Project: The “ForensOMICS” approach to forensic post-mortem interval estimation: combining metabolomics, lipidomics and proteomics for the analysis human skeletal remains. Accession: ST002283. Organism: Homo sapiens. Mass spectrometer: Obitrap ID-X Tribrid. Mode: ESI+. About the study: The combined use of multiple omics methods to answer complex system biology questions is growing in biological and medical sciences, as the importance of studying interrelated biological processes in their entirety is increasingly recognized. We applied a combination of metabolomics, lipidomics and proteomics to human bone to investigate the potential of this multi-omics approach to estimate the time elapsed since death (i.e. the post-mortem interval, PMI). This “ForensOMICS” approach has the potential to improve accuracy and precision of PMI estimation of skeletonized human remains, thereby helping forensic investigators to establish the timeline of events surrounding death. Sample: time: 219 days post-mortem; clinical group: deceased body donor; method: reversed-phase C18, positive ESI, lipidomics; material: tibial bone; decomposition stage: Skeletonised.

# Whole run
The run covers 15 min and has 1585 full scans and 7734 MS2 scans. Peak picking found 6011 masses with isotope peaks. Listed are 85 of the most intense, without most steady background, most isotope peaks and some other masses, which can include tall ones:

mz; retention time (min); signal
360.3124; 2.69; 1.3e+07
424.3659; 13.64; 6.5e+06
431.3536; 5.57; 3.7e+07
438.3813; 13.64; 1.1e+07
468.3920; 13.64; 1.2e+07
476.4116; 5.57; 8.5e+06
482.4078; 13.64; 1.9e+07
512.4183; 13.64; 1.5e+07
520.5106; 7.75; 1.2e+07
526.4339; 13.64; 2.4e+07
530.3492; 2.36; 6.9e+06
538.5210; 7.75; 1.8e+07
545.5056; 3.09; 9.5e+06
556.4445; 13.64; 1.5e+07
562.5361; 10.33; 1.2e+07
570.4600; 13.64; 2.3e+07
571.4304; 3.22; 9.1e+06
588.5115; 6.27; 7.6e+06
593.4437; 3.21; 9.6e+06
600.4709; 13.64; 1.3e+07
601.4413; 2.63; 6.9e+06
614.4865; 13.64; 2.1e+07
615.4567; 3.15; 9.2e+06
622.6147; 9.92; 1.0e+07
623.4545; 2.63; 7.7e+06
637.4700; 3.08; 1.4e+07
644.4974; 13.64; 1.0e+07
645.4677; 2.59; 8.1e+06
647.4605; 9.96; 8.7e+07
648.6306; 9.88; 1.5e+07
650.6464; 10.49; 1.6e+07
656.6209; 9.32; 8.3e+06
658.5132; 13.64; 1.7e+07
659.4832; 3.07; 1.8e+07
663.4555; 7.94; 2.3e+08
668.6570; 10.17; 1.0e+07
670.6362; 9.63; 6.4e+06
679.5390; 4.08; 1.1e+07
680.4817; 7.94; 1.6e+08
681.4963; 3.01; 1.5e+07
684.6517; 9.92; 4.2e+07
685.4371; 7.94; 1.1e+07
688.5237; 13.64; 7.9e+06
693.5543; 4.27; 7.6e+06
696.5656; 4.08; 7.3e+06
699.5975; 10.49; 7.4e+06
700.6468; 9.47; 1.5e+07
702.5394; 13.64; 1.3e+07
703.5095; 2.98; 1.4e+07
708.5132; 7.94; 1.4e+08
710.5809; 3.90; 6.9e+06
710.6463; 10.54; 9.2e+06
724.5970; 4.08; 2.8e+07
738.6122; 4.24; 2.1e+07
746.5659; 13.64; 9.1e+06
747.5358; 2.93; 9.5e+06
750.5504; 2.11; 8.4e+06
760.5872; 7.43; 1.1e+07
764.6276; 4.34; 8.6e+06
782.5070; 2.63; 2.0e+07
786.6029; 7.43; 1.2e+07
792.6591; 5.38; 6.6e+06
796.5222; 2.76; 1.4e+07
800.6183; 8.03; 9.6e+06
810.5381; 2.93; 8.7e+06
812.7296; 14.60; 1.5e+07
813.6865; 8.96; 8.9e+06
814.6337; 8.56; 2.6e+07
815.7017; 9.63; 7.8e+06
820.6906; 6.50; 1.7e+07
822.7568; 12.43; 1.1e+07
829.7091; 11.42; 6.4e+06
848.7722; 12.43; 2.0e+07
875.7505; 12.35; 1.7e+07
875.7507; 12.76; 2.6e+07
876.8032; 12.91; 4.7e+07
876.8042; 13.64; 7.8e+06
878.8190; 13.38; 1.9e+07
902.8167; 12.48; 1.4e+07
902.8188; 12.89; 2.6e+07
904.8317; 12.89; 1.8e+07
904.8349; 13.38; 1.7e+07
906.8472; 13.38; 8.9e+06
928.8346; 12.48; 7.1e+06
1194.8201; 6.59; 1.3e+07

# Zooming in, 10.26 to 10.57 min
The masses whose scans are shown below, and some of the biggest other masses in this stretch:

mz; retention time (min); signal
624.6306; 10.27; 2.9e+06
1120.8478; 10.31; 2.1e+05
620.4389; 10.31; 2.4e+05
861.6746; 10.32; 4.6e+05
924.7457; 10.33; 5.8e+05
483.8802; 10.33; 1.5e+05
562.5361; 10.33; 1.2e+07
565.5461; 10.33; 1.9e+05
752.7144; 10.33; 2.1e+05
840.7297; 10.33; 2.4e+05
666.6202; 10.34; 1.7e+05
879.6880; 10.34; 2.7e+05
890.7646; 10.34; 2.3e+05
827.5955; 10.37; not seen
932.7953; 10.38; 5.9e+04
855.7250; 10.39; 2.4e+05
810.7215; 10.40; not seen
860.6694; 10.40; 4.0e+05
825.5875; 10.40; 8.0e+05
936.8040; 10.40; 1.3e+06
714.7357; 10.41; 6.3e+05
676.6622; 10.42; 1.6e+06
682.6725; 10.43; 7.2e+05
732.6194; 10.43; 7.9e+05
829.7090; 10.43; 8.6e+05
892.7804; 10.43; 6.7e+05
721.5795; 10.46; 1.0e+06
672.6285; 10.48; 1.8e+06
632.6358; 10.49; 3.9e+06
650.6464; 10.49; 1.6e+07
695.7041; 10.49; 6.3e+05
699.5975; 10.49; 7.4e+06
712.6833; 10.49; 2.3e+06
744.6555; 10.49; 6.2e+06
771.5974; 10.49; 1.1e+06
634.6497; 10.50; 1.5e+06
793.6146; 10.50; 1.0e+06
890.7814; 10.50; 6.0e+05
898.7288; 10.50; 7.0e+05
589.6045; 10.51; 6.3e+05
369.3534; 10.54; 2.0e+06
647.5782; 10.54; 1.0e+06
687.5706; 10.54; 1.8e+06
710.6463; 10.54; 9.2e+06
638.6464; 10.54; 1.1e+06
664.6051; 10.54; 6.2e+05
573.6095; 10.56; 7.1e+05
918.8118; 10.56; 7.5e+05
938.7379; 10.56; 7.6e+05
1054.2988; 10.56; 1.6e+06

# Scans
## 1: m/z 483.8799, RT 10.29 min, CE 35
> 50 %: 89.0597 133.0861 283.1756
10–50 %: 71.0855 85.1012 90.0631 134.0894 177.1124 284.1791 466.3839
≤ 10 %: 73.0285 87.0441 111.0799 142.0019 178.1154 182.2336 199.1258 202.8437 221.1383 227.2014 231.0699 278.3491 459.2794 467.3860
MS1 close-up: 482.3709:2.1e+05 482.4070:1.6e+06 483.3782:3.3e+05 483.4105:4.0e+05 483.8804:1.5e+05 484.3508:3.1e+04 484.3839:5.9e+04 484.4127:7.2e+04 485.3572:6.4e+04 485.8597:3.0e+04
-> Low-mass fragments fit 89.0597 C4H9O2+, 87.0441 C4H7O2+, 85.1012 C6H13+, 73.0285 C3H5O2+, 71.0855 C5H11+. No confident formula. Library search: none. The spectrum may be mixed.

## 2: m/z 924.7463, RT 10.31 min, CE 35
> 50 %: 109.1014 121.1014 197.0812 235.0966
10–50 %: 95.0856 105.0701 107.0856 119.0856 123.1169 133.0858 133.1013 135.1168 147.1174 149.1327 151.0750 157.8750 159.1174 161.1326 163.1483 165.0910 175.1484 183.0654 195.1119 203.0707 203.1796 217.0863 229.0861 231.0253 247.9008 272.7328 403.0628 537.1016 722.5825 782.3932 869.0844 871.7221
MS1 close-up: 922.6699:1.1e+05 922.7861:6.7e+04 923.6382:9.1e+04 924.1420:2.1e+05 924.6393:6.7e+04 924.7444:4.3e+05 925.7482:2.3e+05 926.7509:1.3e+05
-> Low-mass fragments fit 163.1483 C12H19+, 161.1326 C12H17+, 159.1174 C12H15+, 149.1327 C11H17+, 147.1174 C11H15+, 135.1168 C10H15+, 123.1169 C9H15+, 121.1014 C9H13+, 119.0856 C9H11+, 109.1014 C8H13+, 107.0856 C8H11+, 105.0701 C8H9+, 95.0856 C7H11+. No confident formula. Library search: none.

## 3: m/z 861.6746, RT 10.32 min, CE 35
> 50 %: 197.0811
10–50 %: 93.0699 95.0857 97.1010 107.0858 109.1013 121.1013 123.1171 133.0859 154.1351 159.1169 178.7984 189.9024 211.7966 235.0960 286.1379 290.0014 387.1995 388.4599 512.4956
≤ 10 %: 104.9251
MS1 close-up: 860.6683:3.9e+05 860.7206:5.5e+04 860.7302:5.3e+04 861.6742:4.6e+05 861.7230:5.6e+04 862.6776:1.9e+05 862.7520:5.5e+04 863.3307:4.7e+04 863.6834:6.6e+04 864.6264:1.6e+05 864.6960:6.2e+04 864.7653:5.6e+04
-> Low-mass fragments fit 159.1169 C12H15+, 123.1171 C9H15+, 121.1013 C9H13+, 109.1013 C8H13+, 107.0858 C8H11+, 97.1010 C7H13+, 95.0857 C7H11+, 93.0699 C7H9+. No confident formula. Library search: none.

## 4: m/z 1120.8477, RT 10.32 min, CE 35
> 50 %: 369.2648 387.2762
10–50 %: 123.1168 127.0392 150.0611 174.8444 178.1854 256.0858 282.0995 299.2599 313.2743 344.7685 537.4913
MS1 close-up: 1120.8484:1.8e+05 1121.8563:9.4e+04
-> Low-mass fragments fit 127.0392 C6H7O3+, 123.1168 C9H15+. No confident formula. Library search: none.

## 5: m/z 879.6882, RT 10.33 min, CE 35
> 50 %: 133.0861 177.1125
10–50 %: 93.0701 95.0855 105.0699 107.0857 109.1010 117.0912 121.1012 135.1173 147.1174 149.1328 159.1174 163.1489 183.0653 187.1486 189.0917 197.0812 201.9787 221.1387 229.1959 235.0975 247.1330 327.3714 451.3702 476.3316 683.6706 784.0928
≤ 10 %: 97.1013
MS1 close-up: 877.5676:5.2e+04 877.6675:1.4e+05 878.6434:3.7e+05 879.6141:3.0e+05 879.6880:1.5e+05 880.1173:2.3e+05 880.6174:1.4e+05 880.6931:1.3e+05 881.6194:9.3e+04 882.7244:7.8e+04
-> Low-mass fragments fit 159.1174 C12H15+, 149.1328 C11H17+, 147.1174 C11H15+, 135.1173 C10H15+, 121.1012 C9H13+, 117.0912 C6H13O2+, 109.1010 C8H13+, 107.0857 C8H11+, 105.0699 C8H9+, 97.1013 C7H13+, 95.0855 C7H11+, 93.0701 C7H9+. No confident formula. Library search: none. The spectrum may be mixed.

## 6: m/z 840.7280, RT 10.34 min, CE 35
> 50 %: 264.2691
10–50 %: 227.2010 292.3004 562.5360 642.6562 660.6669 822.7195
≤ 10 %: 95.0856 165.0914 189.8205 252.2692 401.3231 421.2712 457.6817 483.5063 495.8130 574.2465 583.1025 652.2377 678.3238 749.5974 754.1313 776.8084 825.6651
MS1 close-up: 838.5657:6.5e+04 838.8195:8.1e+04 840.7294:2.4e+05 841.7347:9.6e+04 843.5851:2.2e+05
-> Lipid: HexCer 18:1;O2/26:0 (C50H97NO8, [M+H]+).
Assigned peaks:
822.7195 = C50H96NO7+ loss of H2O
660.6669 = C44H86NO2+
642.6562 = C44H84NO+
292.3004 = C20H38N+
264.2691 = C18H34N+
252.2692 = C17H34N+
227.2010 = C14H27O2+
165.0914 = C10H13O2+
95.0856 = C7H11+

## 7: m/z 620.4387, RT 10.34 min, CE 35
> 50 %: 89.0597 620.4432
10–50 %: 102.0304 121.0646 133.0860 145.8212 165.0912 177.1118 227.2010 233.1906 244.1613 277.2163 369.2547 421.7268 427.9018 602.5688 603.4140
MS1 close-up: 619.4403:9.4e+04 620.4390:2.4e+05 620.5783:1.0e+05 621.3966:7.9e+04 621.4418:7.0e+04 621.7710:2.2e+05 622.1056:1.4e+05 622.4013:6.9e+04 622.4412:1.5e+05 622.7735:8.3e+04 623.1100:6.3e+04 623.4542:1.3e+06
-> Ion C32H62NO10+, likely [M+NH4]+ of C32H58O10; structure open. (p = 0.93).
Assigned peaks:
620.4432 = C32H62NO10+ (precursor)
277.2163 = C18H29O2+
233.1906 = C16H25O+
227.2010 = C14H27O2+
177.1118 = C8H17O4+
165.0912 = C10H13O2+
121.0646 = C8H9O+
89.0597 = C4H9O2+
Possible structures for C32H58O10 [M+NH4]+ (probability):
Igepal CA, CC(C)(C)CC(C)(C)c1ccc(OCCOCCOCCOCCOCCOCCOCCOCCOCCO)cc1 (0.29)
CCCCCCCCc1ccc(OCCOCCOCCOCCOCCOCCOCCOCCOCCO)cc1 (0.17)
CCCCCCCCc1ccccc1OCCOCCOCCOCCOCCOCCOCCOCCOCCO (0.03)
not listed (0.51)

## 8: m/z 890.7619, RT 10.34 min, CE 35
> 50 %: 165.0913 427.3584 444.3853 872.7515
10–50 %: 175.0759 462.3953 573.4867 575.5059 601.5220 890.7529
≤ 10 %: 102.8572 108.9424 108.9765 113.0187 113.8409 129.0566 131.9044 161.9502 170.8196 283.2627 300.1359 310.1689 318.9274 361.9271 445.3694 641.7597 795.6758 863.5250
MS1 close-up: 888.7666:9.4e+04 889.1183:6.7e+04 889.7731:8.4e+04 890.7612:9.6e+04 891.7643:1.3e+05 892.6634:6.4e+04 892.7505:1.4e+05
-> Losses from the precursor: H2O to 872.7515. Low-mass fragments fit 165.0913 C10H13O2+. No confident formula. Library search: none.

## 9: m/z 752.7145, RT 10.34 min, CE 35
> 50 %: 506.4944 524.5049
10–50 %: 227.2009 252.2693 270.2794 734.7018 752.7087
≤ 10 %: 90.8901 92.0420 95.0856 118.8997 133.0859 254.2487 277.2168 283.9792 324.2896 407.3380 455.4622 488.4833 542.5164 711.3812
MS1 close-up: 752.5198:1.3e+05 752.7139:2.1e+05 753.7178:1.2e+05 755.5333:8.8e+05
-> The ion is C47H94NO5+. (p = 0.99).
Assigned peaks:
752.7087 = C47H94NO5+ (precursor)
734.7018 = C47H92NO4+ loss of H2O
542.5164 = C33H68NO4+
524.5049 = C33H66NO3+
506.4944 = C33H64NO2+
324.2896 = C20H38NO2+
277.2168 = C18H29O2+
270.2794 = C17H36NO+
254.2487 = C16H32NO+
252.2693 = C17H34N+
227.2009 = C14H27O2+
95.0856 = C7H11+

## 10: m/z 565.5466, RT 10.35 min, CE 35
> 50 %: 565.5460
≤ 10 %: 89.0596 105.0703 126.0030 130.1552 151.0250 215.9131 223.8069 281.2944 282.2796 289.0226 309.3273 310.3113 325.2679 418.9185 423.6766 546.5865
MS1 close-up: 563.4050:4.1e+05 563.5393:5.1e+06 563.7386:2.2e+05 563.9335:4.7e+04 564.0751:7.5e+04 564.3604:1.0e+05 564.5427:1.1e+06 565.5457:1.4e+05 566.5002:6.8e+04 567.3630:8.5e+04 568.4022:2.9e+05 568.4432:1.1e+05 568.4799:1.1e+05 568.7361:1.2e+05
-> Low-mass fragments fit 105.0703 C8H9+, 89.0596 C4H9O2+. No confident formula. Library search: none.

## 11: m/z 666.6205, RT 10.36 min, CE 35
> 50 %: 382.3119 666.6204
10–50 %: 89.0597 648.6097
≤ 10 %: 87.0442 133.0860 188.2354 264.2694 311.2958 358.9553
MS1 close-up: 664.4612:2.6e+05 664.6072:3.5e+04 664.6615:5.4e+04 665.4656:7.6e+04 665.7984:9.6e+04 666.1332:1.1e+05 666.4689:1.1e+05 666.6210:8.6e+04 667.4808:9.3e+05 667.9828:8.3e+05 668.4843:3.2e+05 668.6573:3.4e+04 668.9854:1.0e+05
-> Losses from the precursor: H2O to 648.6097. Low-mass fragments fit 89.0597 C4H9O2+, 87.0442 C4H7O2+. No confident formula. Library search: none. The spectrum may be mixed.

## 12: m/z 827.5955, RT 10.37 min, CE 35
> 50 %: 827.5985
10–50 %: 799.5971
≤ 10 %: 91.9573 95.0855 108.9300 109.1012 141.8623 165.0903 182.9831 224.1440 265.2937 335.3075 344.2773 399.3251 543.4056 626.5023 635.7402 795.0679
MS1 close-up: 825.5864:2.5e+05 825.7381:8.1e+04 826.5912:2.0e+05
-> Low-mass fragments fit 109.1012 C8H13+, 95.0855 C7H11+. No confident formula. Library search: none.

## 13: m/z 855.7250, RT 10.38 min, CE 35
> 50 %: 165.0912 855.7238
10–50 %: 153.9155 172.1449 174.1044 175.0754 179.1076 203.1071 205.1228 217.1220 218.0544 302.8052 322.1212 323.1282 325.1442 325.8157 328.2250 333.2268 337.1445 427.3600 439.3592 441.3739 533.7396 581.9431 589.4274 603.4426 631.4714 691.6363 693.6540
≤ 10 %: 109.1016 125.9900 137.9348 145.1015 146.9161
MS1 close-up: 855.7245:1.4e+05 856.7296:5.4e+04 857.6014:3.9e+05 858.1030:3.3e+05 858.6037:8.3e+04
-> Low-mass fragments fit 172.1449 C8H18N3O+, 165.0912 C10H13O2+, 145.1015 C11H13+, 109.1016 C8H13+. No confident formula. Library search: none.

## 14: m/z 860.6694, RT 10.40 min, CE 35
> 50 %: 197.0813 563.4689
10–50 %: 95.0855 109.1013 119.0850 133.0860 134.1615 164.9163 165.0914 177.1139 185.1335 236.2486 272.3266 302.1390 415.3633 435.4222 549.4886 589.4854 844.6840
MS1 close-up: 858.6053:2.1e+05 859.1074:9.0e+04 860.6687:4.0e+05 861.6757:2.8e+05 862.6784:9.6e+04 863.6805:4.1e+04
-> Low-mass fragments fit 165.0914 C10H13O2+, 109.1013 C8H13+, 95.0855 C7H11+. No confident formula. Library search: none.

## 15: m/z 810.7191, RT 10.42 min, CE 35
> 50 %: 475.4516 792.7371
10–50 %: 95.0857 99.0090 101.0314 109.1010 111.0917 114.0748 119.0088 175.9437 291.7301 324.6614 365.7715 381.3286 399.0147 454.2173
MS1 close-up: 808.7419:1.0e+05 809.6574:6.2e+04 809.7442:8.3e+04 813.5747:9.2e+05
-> Best ion formula, uncertain: C49H96NO7+. A better scan would help confirm this.

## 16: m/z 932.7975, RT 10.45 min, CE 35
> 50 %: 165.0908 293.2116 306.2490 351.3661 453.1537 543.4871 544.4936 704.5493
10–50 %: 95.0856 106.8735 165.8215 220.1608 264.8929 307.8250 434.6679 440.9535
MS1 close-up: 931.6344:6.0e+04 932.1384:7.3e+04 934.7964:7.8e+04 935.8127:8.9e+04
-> Best ion formula, uncertain: C57H106NO8+. A better scan would help confirm this.

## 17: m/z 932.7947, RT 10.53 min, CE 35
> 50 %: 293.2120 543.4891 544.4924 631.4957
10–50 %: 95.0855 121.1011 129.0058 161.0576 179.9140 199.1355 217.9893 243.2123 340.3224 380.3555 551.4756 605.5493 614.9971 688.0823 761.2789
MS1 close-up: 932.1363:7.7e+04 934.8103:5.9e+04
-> The ion is C57H106NO8+. (p = 0.97). Class: Glycerolipids. A better scan would help confirm this.
Assigned peaks:
631.4957 = C39H67O6+
605.5493 = C39H73O4+
544.4924 = C32H66NO5+
340.3224 = C21H42NO2+
293.2120 = C18H29O3+
199.1355 = C14H17N+•
121.1011 = C9H13+
95.0855 = C7H11+

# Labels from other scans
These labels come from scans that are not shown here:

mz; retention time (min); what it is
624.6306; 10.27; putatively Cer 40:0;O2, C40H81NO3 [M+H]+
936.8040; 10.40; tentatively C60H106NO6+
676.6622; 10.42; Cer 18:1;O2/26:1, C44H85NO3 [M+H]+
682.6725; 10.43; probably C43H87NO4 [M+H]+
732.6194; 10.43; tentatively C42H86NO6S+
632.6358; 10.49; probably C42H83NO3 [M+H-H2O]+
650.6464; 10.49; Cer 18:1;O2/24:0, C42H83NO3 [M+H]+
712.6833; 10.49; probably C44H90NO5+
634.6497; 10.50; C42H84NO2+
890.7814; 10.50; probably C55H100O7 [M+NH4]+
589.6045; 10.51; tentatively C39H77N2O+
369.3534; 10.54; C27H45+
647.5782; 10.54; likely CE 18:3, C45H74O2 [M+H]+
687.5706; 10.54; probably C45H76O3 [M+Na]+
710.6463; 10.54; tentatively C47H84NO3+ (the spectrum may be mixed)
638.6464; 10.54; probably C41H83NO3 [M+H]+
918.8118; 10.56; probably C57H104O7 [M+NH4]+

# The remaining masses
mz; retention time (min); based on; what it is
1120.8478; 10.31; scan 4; no label
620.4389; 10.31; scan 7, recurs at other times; probably C32H58O10 [M+NH4]+ (perhaps background, or a peak's tail)
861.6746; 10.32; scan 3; no label
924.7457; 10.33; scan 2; no label
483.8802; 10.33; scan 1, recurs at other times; no label (perhaps background, or a peak's tail)
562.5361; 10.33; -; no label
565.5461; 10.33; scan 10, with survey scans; probably an isotope peak of 562.5361
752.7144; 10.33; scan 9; C47H94NO5+
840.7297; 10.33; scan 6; HexCer 18:1;O2/26:0, C50H97NO8 [M+H]+
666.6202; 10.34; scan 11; no label
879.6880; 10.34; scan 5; no label
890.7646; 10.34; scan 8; no label
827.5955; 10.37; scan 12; no label
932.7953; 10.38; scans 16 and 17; tentatively C57H106NO8+
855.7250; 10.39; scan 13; no label
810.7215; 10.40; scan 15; tentatively C49H96NO7+ (not in the survey scan, so doubtful)
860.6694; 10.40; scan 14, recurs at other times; no label (perhaps background, or a peak's tail)
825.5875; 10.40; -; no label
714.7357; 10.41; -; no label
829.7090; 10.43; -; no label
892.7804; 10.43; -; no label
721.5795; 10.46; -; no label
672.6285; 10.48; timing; probably [M+Na]+ of the molecule that gives 650.6464 (Cer 18:1;O2/24:0)
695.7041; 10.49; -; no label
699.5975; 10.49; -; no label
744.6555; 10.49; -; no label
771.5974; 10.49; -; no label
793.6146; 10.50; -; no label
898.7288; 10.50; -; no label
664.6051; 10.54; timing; probably [M+NH4]+ of the molecule that gives 647.5782 (likely CE 18:3)
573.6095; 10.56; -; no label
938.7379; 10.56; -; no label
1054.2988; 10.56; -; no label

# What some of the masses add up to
- At 10.49 min, 2 masses probably come from one molecule, Cer 18:1;O2/24:0 (C42H83NO3): 650.6464 [M+H]+ and 672.6285 [M+Na]+.
- At 10.54 min, 2 masses probably come from one molecule, likely CE 18:3 (C45H74O2): 647.5782 [M+H]+ and 664.6051 [M+NH4]+.